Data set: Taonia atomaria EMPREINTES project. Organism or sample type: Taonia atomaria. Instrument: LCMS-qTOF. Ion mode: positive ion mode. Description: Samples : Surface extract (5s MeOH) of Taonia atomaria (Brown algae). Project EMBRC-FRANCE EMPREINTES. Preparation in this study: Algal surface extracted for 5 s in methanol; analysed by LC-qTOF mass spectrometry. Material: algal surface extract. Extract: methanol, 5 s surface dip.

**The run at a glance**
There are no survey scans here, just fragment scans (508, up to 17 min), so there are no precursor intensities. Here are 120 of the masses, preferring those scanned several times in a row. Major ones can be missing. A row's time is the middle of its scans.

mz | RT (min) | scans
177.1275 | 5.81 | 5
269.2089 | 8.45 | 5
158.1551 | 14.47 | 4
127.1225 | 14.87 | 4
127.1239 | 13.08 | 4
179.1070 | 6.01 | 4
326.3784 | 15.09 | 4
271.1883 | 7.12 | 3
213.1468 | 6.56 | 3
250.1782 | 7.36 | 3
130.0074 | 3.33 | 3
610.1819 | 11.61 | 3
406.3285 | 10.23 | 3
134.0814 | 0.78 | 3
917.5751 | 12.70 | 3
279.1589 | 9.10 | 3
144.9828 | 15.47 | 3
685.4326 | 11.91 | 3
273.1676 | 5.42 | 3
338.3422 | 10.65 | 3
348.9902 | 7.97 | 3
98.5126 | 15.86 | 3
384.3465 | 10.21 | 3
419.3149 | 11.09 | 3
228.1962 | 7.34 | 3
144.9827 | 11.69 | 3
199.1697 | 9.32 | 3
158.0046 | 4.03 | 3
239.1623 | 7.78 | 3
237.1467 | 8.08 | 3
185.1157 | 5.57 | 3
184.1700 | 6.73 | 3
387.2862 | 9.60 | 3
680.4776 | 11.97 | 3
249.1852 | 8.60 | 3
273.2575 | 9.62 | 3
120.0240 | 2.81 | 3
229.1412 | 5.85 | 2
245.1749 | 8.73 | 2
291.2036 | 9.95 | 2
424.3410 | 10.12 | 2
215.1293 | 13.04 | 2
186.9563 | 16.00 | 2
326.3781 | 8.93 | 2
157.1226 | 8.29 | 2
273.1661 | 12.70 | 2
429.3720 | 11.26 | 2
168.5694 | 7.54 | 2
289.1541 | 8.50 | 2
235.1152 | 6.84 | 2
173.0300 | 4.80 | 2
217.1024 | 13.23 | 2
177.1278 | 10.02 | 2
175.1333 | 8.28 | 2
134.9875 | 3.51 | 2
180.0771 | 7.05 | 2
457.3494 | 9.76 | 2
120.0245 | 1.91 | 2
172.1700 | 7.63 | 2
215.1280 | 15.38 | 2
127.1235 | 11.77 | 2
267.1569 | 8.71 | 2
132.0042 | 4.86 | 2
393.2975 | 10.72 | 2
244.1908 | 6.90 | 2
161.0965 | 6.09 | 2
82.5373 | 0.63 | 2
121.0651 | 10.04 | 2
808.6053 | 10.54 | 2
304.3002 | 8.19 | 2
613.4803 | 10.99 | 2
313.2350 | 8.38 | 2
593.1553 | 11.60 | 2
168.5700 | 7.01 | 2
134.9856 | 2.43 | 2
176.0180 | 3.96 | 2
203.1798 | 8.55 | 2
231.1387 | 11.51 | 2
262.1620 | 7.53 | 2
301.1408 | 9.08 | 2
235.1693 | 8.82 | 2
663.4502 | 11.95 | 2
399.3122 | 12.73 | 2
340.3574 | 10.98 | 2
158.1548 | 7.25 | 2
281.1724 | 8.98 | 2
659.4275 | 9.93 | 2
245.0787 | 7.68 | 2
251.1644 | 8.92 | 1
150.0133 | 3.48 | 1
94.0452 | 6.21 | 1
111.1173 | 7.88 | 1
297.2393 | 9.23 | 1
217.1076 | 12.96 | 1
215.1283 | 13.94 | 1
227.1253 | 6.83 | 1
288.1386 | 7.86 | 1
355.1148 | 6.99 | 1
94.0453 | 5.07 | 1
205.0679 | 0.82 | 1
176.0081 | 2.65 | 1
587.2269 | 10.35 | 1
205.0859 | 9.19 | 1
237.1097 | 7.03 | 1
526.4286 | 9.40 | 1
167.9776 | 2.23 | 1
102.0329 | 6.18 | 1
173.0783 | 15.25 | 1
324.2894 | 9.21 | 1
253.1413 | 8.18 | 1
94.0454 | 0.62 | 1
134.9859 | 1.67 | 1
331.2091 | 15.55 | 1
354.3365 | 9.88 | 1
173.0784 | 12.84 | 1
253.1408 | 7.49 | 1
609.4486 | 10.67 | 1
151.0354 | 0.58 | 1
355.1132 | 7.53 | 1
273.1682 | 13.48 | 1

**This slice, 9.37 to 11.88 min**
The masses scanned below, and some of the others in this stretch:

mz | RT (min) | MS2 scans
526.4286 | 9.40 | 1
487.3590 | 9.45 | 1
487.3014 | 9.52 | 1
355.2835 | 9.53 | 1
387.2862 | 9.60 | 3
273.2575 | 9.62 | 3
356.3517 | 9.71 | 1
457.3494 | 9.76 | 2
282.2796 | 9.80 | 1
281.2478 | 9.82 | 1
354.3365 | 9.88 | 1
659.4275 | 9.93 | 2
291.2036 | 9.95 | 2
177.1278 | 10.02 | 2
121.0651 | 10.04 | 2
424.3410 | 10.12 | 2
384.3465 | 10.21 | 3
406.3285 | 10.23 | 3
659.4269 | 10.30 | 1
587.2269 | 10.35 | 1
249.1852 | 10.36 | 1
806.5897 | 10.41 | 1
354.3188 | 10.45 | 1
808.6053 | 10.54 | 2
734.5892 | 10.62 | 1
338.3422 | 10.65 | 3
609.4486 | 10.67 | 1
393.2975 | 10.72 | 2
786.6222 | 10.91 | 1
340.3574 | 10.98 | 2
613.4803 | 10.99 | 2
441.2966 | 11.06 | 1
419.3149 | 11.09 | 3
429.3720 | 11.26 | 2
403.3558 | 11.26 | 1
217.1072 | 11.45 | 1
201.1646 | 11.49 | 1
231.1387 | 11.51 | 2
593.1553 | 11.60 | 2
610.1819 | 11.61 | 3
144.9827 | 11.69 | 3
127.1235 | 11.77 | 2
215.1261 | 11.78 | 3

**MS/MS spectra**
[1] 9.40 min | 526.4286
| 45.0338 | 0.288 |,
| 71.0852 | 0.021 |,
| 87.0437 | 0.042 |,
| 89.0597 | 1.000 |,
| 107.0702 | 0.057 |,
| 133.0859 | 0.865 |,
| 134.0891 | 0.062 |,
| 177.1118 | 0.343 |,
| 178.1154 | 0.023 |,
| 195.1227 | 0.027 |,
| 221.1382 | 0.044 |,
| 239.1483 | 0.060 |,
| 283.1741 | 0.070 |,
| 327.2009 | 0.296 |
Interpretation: C27H60NO8+; most likely C27H56O8 as [M+NH4]+. No structure assigned. (p = 0.98). Likely class: Organooxygen compounds.
Peak assignments:
45.0338 C2H5O+
87.0437 C4H7O2+
107.0702 C4H11O3+
239.1483 C10H23O6+
283.1741 C12H27O7+
327.2009 C14H31O8+
Structure candidates for C27H56O8 [M+NH4]+, most likely first:
CCCCCCCCCCCCCOCCOCCOCCOCCOCCOCCOCCO (19%)
CCCCCCCCCCCC(C)OCCOCCOCCOCCOCCOCCOCCO (in silico) (10%)
other (71%)

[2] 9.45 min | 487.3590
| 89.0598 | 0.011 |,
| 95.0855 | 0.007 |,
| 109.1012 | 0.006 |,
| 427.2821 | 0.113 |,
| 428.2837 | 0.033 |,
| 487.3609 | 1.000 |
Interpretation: Fragments with one fitting formula: 109.1012 C8H13+, 95.0855 C7H11+, 89.0598 C4H9O2+. No confident formula. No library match.

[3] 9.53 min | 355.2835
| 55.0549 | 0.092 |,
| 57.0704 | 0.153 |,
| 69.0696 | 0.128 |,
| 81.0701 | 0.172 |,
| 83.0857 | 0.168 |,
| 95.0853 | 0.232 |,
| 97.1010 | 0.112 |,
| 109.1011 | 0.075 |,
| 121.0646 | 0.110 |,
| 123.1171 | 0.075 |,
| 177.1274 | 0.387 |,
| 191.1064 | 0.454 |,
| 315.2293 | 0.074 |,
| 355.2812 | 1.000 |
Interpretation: Tentative formulas, best first: C21H39O4+, score 0.74. Top candidate: [M+H]+ of C21H38O4. Assuming C21H39O4+: assigned product ions: 191.1064 C12H15O2+, 177.1274 C12H17O+, 123.1171 C9H15+, 121.0646 C8H9O+, 109.1011 C8H13+, 97.1010 C7H13+, 95.0853 C7H11+, 83.0857 C6H11+, 81.0701 C6H9+, 69.0696 C5H9+, 57.0704 C4H9+, 55.0549 C4H7+. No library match. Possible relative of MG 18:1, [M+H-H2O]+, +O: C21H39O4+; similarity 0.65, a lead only.

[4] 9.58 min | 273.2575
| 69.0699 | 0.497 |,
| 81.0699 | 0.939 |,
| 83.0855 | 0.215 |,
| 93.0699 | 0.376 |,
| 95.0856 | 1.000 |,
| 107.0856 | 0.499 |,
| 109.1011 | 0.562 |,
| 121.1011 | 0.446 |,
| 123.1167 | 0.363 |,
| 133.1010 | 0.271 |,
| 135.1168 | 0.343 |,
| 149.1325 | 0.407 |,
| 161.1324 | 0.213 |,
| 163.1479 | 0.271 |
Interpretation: Composition C20H33+; not identified further. (p = 1.00).
Peak assignments:
69.0699 C5H9+
81.0699 C6H9+
83.0855 C6H11+
93.0699 C7H9+
95.0856 C7H11+
107.0856 C8H11+
109.1011 C8H13+
121.1011 C9H13+
123.1167 C9H15+
133.1010 C10H13+
135.1168 C10H15+
149.1325 C11H17+
161.1324 C12H17+
163.1479 C12H19+

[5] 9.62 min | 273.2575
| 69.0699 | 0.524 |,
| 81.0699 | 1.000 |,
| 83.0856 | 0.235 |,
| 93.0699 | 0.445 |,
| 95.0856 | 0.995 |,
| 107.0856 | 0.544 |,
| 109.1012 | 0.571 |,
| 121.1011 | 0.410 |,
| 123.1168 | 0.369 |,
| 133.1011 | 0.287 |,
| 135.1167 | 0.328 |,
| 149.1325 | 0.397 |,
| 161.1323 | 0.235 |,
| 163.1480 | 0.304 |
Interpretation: Composition C20H33+; not identified further. (p = 1.00).
Peak assignments:
69.0699 C5H9+
81.0699 C6H9+
83.0856 C6H11+
93.0699 C7H9+
95.0856 C7H11+
107.0856 C8H11+
109.1012 C8H13+
121.1011 C9H13+
123.1168 C9H15+
133.1011 C10H13+
135.1167 C10H15+
149.1325 C11H17+
161.1323 C12H17+
163.1480 C12H19+

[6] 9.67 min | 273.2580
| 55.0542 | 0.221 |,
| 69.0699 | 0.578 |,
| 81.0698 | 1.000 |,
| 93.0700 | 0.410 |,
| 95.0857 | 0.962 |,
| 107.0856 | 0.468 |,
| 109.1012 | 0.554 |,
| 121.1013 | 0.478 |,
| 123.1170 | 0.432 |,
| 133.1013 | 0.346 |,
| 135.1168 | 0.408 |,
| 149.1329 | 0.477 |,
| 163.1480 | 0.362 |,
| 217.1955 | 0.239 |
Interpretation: Composition C20H33+; not identified further. (p = 1.00).
Peak assignments:
55.0542 C4H7+
69.0699 C5H9+
81.0698 C6H9+
93.0700 C7H9+
95.0857 C7H11+
107.0856 C8H11+
109.1012 C8H13+
121.1013 C9H13+
123.1170 C9H15+
133.1013 C10H13+
135.1168 C10H15+
149.1329 C11H17+
163.1480 C12H19+
217.1955 C16H25+ (loss of C4H8)

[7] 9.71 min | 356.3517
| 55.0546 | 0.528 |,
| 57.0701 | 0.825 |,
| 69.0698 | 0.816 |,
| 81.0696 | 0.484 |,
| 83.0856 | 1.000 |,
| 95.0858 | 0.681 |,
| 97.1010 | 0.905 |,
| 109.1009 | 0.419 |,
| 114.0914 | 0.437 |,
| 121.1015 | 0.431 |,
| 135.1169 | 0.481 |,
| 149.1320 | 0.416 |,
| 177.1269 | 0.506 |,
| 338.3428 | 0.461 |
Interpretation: C22H46NO2+; most likely C22H45NO2 as [M+H]+. No structure assigned. (p = 0.90). Likely class: Fatty Acyls.
Peak assignments:
55.0546 C4H7+
57.0701 C4H9+
69.0698 C5H9+
81.0696 C6H9+
83.0856 C6H11+
95.0858 C7H11+
97.1010 C7H13+
109.1009 C8H13+
114.0914 C6H12NO+
121.1015 C9H13+
135.1169 C10H15+
149.1320 C11H17+
338.3428 C22H44NO+ (loss of H2O)

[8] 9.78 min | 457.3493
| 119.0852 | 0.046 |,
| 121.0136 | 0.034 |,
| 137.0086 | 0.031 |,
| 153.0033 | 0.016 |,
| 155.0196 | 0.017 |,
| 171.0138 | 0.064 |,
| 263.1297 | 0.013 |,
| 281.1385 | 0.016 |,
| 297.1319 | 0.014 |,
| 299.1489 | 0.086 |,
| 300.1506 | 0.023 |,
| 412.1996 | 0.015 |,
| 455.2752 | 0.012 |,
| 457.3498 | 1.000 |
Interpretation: Fragments with one fitting formula: 119.0852 C9H11+. No confident formula. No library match.

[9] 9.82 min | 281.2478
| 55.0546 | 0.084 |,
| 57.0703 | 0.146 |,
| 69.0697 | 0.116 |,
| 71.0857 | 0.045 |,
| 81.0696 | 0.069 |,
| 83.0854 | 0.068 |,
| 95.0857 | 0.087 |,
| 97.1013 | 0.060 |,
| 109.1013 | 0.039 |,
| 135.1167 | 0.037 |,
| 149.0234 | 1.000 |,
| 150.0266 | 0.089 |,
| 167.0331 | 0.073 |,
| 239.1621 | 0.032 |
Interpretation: Fragments with one fitting formula: 97.1013 C7H13+, 95.0857 C7H11+, 83.0854 C6H11+, 81.0696 C6H9+, 69.0697 C5H9+, 57.0703 C4H9+, 55.0546 C4H7+. No confident formula. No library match.

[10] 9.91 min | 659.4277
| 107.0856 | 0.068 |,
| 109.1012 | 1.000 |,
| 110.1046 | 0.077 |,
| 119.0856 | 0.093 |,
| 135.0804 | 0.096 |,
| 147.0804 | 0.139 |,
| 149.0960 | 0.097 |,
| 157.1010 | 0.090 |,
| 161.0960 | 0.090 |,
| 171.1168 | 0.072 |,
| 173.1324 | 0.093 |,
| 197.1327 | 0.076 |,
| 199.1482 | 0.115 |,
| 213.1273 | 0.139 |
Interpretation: C42H58O6, seen as [M+H]+. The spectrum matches Fucoxanthin, CC(=O)OC1CC(C)(C)C(=C=CC(C)=CC=CC(C)=CC=CC=C(C)C=CC=C(C)C(=O)CC23OC2(C)CC(O)CC3(C)C)C(C)(O)C1 (MSI level 2). Isomers are not excluded. Belongs to Lipids and lipid-like molecules / Prenol lipids.
Peak assignments:
107.0856 C8H11+
109.1012 C8H13+
119.0856 C9H11+
135.0804 C9H11O+
147.0804 C10H11O+
149.0960 C10H13O+
157.1010 C12H13+
161.0960 C11H13O+
171.1168 C13H15+
173.1324 C13H17+
197.1327 C15H17+
199.1482 C15H19+
213.1273 C15H17O+

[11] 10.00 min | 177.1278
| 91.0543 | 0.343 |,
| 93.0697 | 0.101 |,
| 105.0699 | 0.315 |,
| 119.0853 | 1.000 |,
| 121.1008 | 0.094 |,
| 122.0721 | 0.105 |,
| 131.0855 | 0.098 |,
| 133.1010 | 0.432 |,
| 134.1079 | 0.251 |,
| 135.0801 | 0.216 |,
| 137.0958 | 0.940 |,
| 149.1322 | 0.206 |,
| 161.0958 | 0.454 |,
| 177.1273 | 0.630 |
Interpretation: Composition C12H17O+; not identified further. (p = 0.98).
Peak assignments:
91.0543 C7H7+ (loss of C5H10O)
93.0697 C7H9+ (loss of C5H8O)
105.0699 C8H9+ (loss of C4H8O)
119.0853 C9H11+ (loss of C3H6O)
121.1008 C9H13+ (loss of C3H4O)
131.0855 C10H11+ (loss of C2H6O)
133.1010 C10H13+ (loss of C2H4O)
135.0801 C9H11O+ (loss of C3H6)
137.0958 C9H13O+ (loss of C3H4)
149.1322 C11H17+ (loss of CO)
161.0958 C11H13O+ (loss of CH4)
177.1273 C12H17O+ (precursor)

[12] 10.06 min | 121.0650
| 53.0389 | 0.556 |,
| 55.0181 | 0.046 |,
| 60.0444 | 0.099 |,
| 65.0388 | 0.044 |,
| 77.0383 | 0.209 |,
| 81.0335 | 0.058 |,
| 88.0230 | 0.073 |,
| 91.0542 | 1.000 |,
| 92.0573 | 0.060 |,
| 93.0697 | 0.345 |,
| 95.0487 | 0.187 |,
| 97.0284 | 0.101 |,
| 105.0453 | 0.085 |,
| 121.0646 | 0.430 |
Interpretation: Composition C8H9O+; not identified further. (p = 1.00). Likely class: Benzene and substituted derivatives.
Peak assignments:
53.0389 C4H5+ (loss of C4H4O)
55.0181 C3H3O+ (loss of C5H6)
65.0388 C5H5+ (loss of C3H4O)
77.0383 C6H5+ (loss of C2H4O)
81.0335 C5H5O+ (loss of C3H4)
91.0542 C7H7+ (loss of CH2O)
93.0697 C7H9+ (loss of CO)
95.0487 C6H7O+ (loss of C2H2)
121.0646 C8H9O+ (precursor)

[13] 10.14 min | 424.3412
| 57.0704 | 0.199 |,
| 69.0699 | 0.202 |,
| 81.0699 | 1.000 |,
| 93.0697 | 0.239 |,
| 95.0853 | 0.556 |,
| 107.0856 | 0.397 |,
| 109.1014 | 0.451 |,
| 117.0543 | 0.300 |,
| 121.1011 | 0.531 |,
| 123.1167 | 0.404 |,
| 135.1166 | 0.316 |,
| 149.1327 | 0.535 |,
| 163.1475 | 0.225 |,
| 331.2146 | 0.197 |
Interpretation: C25H46NO4+; most likely C25H42O4 as [M+NH4]+. No structure assigned. (p = 0.94). Likely class: Prenol lipids.
Peak assignments:
57.0704 C4H9+
69.0699 C5H9+
81.0699 C6H9+
93.0697 C7H9+
95.0853 C7H11+
107.0856 C8H11+
109.1014 C8H13+
117.0543 C5H9O3+
121.1011 C9H13+
123.1167 C9H15+
135.1166 C10H15+
149.1327 C11H17+
163.1475 C12H19+

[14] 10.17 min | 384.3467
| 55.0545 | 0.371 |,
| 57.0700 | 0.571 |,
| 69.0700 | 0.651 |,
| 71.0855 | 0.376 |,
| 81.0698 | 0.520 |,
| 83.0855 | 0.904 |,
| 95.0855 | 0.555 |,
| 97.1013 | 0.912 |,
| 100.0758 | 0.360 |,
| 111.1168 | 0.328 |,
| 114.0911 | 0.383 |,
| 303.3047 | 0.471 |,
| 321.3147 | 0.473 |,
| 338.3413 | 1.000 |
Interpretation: C23H46NO3+; most likely C23H45NO3 as [M+H]+. No structure assigned. (p = 0.98).
Peak assignments:
55.0545 C4H7+
57.0700 C4H9+
69.0700 C5H9+
71.0855 C5H11+
81.0698 C6H9+
83.0855 C6H11+
95.0855 C7H11+
97.1013 C7H13+
100.0758 C5H10NO+
111.1168 C8H15+
114.0911 C6H12NO+
303.3047 C22H39+
321.3147 C22H41O+ (loss of CH5NO2)
338.3413 C22H44NO+ (loss of CH2O2)

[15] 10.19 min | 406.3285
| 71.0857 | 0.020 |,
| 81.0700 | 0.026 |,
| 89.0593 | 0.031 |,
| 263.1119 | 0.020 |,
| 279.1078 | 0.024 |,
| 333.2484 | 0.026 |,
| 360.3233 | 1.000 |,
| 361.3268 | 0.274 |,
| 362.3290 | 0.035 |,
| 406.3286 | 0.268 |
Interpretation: Appears at about the same time as scan 14, and together they fit one molecule, C23H45NO3, as [M+H]+ there and [M+Na]+ here. So this ion is probably C23H45NNaO3+.
Peak assignments:
360.3233 C22H43NNaO+ (loss of CH2O2)
406.3286 C23H45NNaO3+ (precursor)

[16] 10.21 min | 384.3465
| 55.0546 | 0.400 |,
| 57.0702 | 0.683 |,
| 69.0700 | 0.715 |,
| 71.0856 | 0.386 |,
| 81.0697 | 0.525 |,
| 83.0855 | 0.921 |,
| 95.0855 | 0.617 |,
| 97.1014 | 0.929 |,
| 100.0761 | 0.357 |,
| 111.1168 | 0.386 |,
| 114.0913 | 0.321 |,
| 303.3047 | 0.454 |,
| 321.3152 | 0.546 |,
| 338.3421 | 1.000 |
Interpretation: C23H46NO3+; most likely C23H45NO3 as [M+H]+. No structure assigned. (p = 0.97).
Peak assignments:
55.0546 C4H7+
57.0702 C4H9+
69.0700 C5H9+
71.0856 C5H11+
81.0697 C6H9+
83.0855 C6H11+
95.0855 C7H11+
97.1014 C7H13+
100.0761 C5H10NO+
111.1168 C8H15+
114.0913 C6H12NO+
303.3047 C22H39+
321.3152 C22H41O+ (loss of CH5NO2)
338.3421 C22H44NO+ (loss of CH2O2)

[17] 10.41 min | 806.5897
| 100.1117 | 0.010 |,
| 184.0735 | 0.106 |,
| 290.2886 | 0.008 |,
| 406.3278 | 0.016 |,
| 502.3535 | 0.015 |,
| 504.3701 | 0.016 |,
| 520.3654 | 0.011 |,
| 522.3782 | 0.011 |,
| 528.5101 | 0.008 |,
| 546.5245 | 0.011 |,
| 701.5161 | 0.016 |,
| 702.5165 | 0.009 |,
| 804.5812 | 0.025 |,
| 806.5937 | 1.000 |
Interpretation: Fragments with one fitting formula: 100.1117 C6H14N+. No confident formula. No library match.

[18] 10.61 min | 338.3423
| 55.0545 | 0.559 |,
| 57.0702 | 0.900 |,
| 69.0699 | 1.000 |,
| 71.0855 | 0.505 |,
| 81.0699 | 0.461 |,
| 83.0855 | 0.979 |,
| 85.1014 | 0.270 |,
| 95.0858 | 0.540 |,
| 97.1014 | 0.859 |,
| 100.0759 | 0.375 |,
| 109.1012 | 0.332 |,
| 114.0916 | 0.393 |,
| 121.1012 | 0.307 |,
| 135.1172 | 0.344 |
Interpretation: C22H44NO+; most likely C22H43NO as [M+H]+. No structure assigned. (p = 0.71).
Peak assignments:
55.0545 C4H7+
57.0702 C4H9+
69.0699 C5H9+
71.0855 C5H11+
81.0699 C6H9+
83.0855 C6H11+
85.1014 C6H13+
95.0858 C7H11+
97.1014 C7H13+
100.0759 C5H10NO+
109.1012 C8H13+
114.0916 C6H12NO+
121.1012 C9H13+
135.1172 C10H15+

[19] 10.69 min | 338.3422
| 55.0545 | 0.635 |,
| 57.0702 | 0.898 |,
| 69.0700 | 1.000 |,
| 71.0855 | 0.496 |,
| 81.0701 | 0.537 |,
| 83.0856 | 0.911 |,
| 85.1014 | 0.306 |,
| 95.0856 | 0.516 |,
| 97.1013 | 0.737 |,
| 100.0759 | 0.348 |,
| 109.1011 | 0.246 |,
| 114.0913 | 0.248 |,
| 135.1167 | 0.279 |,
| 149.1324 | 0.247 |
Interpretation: C22H44NO+; most likely C22H43NO as [M+H]+. No structure assigned. (p = 0.72).
Peak assignments:
55.0545 C4H7+
57.0702 C4H9+
69.0700 C5H9+
71.0855 C5H11+
81.0701 C6H9+
83.0856 C6H11+
85.1014 C6H13+
95.0856 C7H11+
97.1013 C7H13+
100.0759 C5H10NO+
109.1011 C8H13+
114.0913 C6H12NO+
135.1167 C10H15+
149.1324 C11H17+

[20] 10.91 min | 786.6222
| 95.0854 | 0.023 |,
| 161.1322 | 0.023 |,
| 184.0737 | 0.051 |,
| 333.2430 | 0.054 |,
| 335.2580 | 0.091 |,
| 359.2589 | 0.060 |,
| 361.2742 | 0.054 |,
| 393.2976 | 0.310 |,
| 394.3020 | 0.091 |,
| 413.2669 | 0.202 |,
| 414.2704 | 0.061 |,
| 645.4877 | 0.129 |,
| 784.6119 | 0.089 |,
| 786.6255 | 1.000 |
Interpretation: Fragments with one fitting formula: 161.1322 C12H17+, 95.0854 C7H11+. No confident formula. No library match.

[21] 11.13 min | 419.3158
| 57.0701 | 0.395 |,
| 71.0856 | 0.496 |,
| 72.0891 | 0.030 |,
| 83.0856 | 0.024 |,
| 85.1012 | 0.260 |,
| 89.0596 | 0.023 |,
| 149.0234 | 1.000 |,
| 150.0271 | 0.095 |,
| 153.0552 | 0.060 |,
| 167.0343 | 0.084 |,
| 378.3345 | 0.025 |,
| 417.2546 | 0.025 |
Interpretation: [M+H]+ of Diisononyl phthalate (C26H42O4); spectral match. CC(C)CCCCCCOC(=O)c1ccccc1C(=O)OCCCCCCC(C)C Stereochemistry is not determined. (Benzenoids / Benzene and substituted derivatives).
Peak assignments:
57.0701 C4H9+
71.0856 C5H11+
85.1012 C6H13+
149.0234 C8H5O3+

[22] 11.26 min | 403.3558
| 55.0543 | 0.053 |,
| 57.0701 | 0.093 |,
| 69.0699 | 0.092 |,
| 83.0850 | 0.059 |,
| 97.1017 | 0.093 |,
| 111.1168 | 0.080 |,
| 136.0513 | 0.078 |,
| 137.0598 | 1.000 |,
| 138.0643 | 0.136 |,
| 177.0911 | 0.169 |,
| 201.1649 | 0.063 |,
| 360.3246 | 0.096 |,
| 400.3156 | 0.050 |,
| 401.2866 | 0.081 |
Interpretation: Tentative formulas, best first: C27H47O2+, score 0.58. Assuming C27H47O2+: assigned ions: 201.1649 C15H21+, 177.0911 C11H13O2+, 137.0598 C8H9O2+, 111.1168 C8H15+, 97.1017 C7H13+, 83.0850 C6H11+, 69.0699 C5H9+, 57.0701 C4H9+, 55.0543 C4H7+. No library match.

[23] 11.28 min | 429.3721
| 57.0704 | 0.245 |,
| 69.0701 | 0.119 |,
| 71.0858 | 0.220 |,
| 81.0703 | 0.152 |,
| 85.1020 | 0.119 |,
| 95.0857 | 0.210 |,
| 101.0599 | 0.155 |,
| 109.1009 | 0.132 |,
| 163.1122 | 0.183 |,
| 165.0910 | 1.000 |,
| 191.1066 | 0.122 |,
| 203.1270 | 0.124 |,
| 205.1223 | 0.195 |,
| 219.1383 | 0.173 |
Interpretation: Composition C29H49O2+; not identified further. (p = 0.99). Likely class: Prenol lipids.
Peak assignments:
57.0704 C4H9+
69.0701 C5H9+
71.0858 C5H11+
81.0703 C6H9+
85.1020 C6H13+
95.0857 C7H11+
101.0599 C5H9O2+
109.1009 C8H13+
163.1122 C11H15O+
165.0910 C10H13O2+
191.1066 C12H15O2+
205.1223 C13H17O2+
219.1383 C14H19O2+
Structure candidates, most likely first:
Cc1c(C)c2c(c(C)c1O)C=CC(C)(CCCC(C)CCCC(C)CCCC(C)C)O2 as [M+H]+ (12%)
Tocopherylquinone, CC1=C(C)C(=O)C(CCC(C)(O)CCCC(C)CCCC(C)CCCC(C)C)=C(C)C1=O as [M+H-H2O]+ (9%)
Cc1c(C)c2c(c(C)c1O)CCC(C)(CCCC(C)CCCC(C)CCCC(C)(C)O)O2 as [M+H-H2O]+ (4%)
13-hydroxy-alpha-tocopherol, Cc1c(C)c2c(c(C)c1O)CCC(C)(CCCC(C)CCCC(C)CCCC(C)CO)O2 as [M+H-H2O]+ (3%)
other (72%)

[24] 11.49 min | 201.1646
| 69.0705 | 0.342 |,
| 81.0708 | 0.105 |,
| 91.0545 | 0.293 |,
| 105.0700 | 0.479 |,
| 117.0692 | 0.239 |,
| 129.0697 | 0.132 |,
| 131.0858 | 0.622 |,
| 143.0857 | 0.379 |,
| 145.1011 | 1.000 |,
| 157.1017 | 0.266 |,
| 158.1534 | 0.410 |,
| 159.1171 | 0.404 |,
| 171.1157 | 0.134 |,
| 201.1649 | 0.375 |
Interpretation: Fragments with one fitting formula: 159.1171 C12H15+, 157.1017 C12H13+, 145.1011 C11H13+, 143.0857 C11H11+, 131.0858 C10H11+, 129.0697 C10H9+, 105.0700 C8H9+, 91.0545 C7H7+, 81.0708 C6H9+, 69.0705 C5H9+. Possible markers: 91.0545 (benzyl or tropylium). No confident formula. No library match.

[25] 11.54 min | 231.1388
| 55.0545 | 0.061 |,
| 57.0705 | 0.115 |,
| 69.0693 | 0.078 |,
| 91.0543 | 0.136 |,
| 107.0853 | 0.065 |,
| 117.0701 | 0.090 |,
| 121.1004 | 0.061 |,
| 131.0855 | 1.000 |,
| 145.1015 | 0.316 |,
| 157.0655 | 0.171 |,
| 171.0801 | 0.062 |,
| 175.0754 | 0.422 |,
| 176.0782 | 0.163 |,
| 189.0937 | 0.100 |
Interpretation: Composition C15H19O2+; not identified further. (p = 1.00).
Peak assignments:
55.0545 C4H7+
57.0705 C4H9+
69.0693 C5H9+
91.0543 C7H7+
107.0853 C8H11+
117.0701 C9H9+
121.1004 C9H13+
131.0855 C10H11+
145.1015 C11H13+ (loss of C4H6O2)
157.0655 C11H9O+ (loss of C4H10O)
171.0801 C12H11O+ (loss of C3H8O)
175.0754 C11H11O2+ (loss of C4H8)

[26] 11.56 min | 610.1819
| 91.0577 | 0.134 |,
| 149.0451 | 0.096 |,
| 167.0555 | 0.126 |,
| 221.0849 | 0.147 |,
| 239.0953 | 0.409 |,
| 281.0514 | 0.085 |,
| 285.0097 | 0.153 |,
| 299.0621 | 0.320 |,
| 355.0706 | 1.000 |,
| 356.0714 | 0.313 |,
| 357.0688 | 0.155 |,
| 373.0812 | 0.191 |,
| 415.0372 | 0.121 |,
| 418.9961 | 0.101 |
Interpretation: Reads as siloxane background ion. (p = 0.95)

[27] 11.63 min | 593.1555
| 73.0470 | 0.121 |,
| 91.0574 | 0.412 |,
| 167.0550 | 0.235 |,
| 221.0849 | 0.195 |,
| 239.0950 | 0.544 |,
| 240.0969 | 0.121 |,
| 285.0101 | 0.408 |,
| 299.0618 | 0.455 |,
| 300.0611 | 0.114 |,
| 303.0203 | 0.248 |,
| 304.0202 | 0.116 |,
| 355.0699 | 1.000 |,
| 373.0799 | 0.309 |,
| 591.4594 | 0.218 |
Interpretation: Reads as siloxane background ion. (p = 0.95)

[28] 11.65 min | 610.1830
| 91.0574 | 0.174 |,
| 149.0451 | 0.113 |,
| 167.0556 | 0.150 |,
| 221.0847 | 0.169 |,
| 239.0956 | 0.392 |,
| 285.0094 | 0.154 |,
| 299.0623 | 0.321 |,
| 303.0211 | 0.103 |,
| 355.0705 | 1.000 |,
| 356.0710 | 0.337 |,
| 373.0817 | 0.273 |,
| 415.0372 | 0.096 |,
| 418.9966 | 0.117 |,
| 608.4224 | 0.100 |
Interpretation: Reads as siloxane background ion. (p = 0.95)

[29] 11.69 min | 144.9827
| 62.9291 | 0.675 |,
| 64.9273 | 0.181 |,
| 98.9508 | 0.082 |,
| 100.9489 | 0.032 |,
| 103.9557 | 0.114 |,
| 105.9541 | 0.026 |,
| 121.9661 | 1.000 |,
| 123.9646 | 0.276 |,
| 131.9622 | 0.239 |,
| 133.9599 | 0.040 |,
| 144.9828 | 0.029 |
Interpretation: Reads as inorganic or metal-containing ion. (p = 0.80)

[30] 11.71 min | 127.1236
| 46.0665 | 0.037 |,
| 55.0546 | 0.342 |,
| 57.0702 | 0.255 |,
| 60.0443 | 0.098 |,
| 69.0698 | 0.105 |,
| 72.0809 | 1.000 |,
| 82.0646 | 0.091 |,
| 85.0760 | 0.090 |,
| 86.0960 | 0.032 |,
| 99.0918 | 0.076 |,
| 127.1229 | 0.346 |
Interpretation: C7H15N2+; most likely C7H14N2 as [M+H]+. No structure assigned. (p = 0.89).
Peak assignments:
55.0546 C4H7+ (loss of C3H8N2)
57.0702 C4H9+ (loss of C3H6N2)
69.0698 C5H9+ (loss of C2H6N2)
72.0809 C4H10N+ (loss of C3H5N)
82.0646 C5H8N+ (loss of C2H7N)
85.0760 C4H9N2+ (loss of C3H6)
99.0918 C5H11N2+ (loss of C2H4)
127.1229 C7H15N2+ (precursor)

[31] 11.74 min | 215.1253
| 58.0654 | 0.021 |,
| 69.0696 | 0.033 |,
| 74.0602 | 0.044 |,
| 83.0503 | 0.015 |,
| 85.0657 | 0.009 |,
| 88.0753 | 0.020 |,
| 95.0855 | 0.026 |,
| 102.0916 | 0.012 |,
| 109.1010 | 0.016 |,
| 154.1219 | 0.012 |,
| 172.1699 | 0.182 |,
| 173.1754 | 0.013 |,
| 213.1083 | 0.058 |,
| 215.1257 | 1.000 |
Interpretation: Mass differences fit C6H10O4 to 69.0696. Fragments with one fitting formula: 58.0654 C3H8N+. No confident formula. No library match.

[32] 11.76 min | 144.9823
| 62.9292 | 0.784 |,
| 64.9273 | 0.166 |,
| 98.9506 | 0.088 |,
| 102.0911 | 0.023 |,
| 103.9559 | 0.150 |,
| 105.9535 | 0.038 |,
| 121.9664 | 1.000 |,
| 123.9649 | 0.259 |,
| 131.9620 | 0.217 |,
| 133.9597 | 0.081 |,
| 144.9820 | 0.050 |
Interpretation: Reads as inorganic or metal-containing ion. (p = 0.80)

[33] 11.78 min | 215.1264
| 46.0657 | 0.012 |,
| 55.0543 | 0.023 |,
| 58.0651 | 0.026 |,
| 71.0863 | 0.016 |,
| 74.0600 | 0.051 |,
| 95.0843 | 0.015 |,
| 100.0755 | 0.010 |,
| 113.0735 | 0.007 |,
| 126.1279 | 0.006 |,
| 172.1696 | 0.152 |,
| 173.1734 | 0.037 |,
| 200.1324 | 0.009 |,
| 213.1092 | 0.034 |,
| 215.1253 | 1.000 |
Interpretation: Fragments with one fitting formula: 71.0863 C5H11+, 58.0651 C3H8N+, 55.0543 C4H7+, 46.0657 C2H8N+. No confident formula. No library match.

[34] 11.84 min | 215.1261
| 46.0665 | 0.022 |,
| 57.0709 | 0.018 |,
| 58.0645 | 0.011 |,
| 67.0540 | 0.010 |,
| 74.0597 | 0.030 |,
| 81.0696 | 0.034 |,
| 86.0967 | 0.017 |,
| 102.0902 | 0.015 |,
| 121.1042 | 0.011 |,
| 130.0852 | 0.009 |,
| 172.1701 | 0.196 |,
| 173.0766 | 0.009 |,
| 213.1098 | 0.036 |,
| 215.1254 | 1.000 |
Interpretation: Fragments with one fitting formula: 86.0967 C5H12N+, 81.0696 C6H9+, 67.0540 C5H7+, 58.0645 C3H8N+, 57.0709 C4H9+. No confident formula. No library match.

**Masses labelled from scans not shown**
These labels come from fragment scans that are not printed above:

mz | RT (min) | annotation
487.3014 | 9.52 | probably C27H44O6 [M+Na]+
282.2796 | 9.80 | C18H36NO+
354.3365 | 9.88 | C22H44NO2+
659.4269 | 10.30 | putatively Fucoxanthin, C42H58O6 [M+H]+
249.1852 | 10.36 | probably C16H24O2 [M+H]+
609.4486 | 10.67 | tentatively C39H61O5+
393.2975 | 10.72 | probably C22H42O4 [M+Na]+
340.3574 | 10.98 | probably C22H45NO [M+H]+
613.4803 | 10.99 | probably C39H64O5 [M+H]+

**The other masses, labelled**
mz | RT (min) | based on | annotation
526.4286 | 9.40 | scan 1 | probably C27H56O8 [M+NH4]+
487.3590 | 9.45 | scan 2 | unknown
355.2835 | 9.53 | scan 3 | unknown
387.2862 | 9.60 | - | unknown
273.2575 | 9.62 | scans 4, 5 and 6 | C20H33+
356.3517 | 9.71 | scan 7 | probably C22H45NO2 [M+H]+
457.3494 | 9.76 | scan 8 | unknown
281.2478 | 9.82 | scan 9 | unknown
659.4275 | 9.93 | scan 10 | putatively Fucoxanthin, C42H58O6 [M+H]+
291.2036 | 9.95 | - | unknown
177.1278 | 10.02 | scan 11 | C12H17O+
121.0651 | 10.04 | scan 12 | C8H9O+
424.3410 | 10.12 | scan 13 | probably C25H42O4 [M+NH4]+
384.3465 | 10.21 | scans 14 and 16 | probably C23H45NO3 [M+H]+
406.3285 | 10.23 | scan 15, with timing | probably [M+Na]+ of the molecule that gives 384.3465 (C23H45NO3)
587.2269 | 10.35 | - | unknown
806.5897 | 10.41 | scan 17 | unknown
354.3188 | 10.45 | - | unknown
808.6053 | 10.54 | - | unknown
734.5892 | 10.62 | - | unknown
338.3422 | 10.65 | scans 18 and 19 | probably C22H43NO [M+H]+
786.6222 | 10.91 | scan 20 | unknown
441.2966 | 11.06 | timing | probably [M+Na]+ of the molecule that gives 419.3149 (putatively Diisononyl phthalate or an isomer), usually a lab contaminant
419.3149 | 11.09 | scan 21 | putatively Diisononyl phthalate or an isomer, C26H42O4 [M+H]+, usually a lab contaminant
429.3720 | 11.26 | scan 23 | C29H49O2+
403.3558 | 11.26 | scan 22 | unknown
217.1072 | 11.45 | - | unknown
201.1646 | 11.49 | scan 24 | unknown
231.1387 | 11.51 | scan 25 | C15H19O2+
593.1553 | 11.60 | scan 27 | probably a siloxane background ion
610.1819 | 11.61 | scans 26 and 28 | probably a siloxane background ion
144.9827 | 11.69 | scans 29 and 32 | probably an inorganic or metal-containing ion
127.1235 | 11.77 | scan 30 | probably C7H14N2 [M+H]+
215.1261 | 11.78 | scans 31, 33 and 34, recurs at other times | unknown (perhaps background, or a peak's tail)

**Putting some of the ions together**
- At 10.21 min, 2 masses probably come from one molecule, C23H45NO3: 384.3465 [M+H]+ and 406.3285 [M+Na]+.
- At 11.09 min, 2 masses probably come from one molecule, putatively Diisononyl phthalate or an isomer (C26H42O4), usually a lab contaminant: 419.3149 [M+H]+ and 441.2966 [M+Na]+.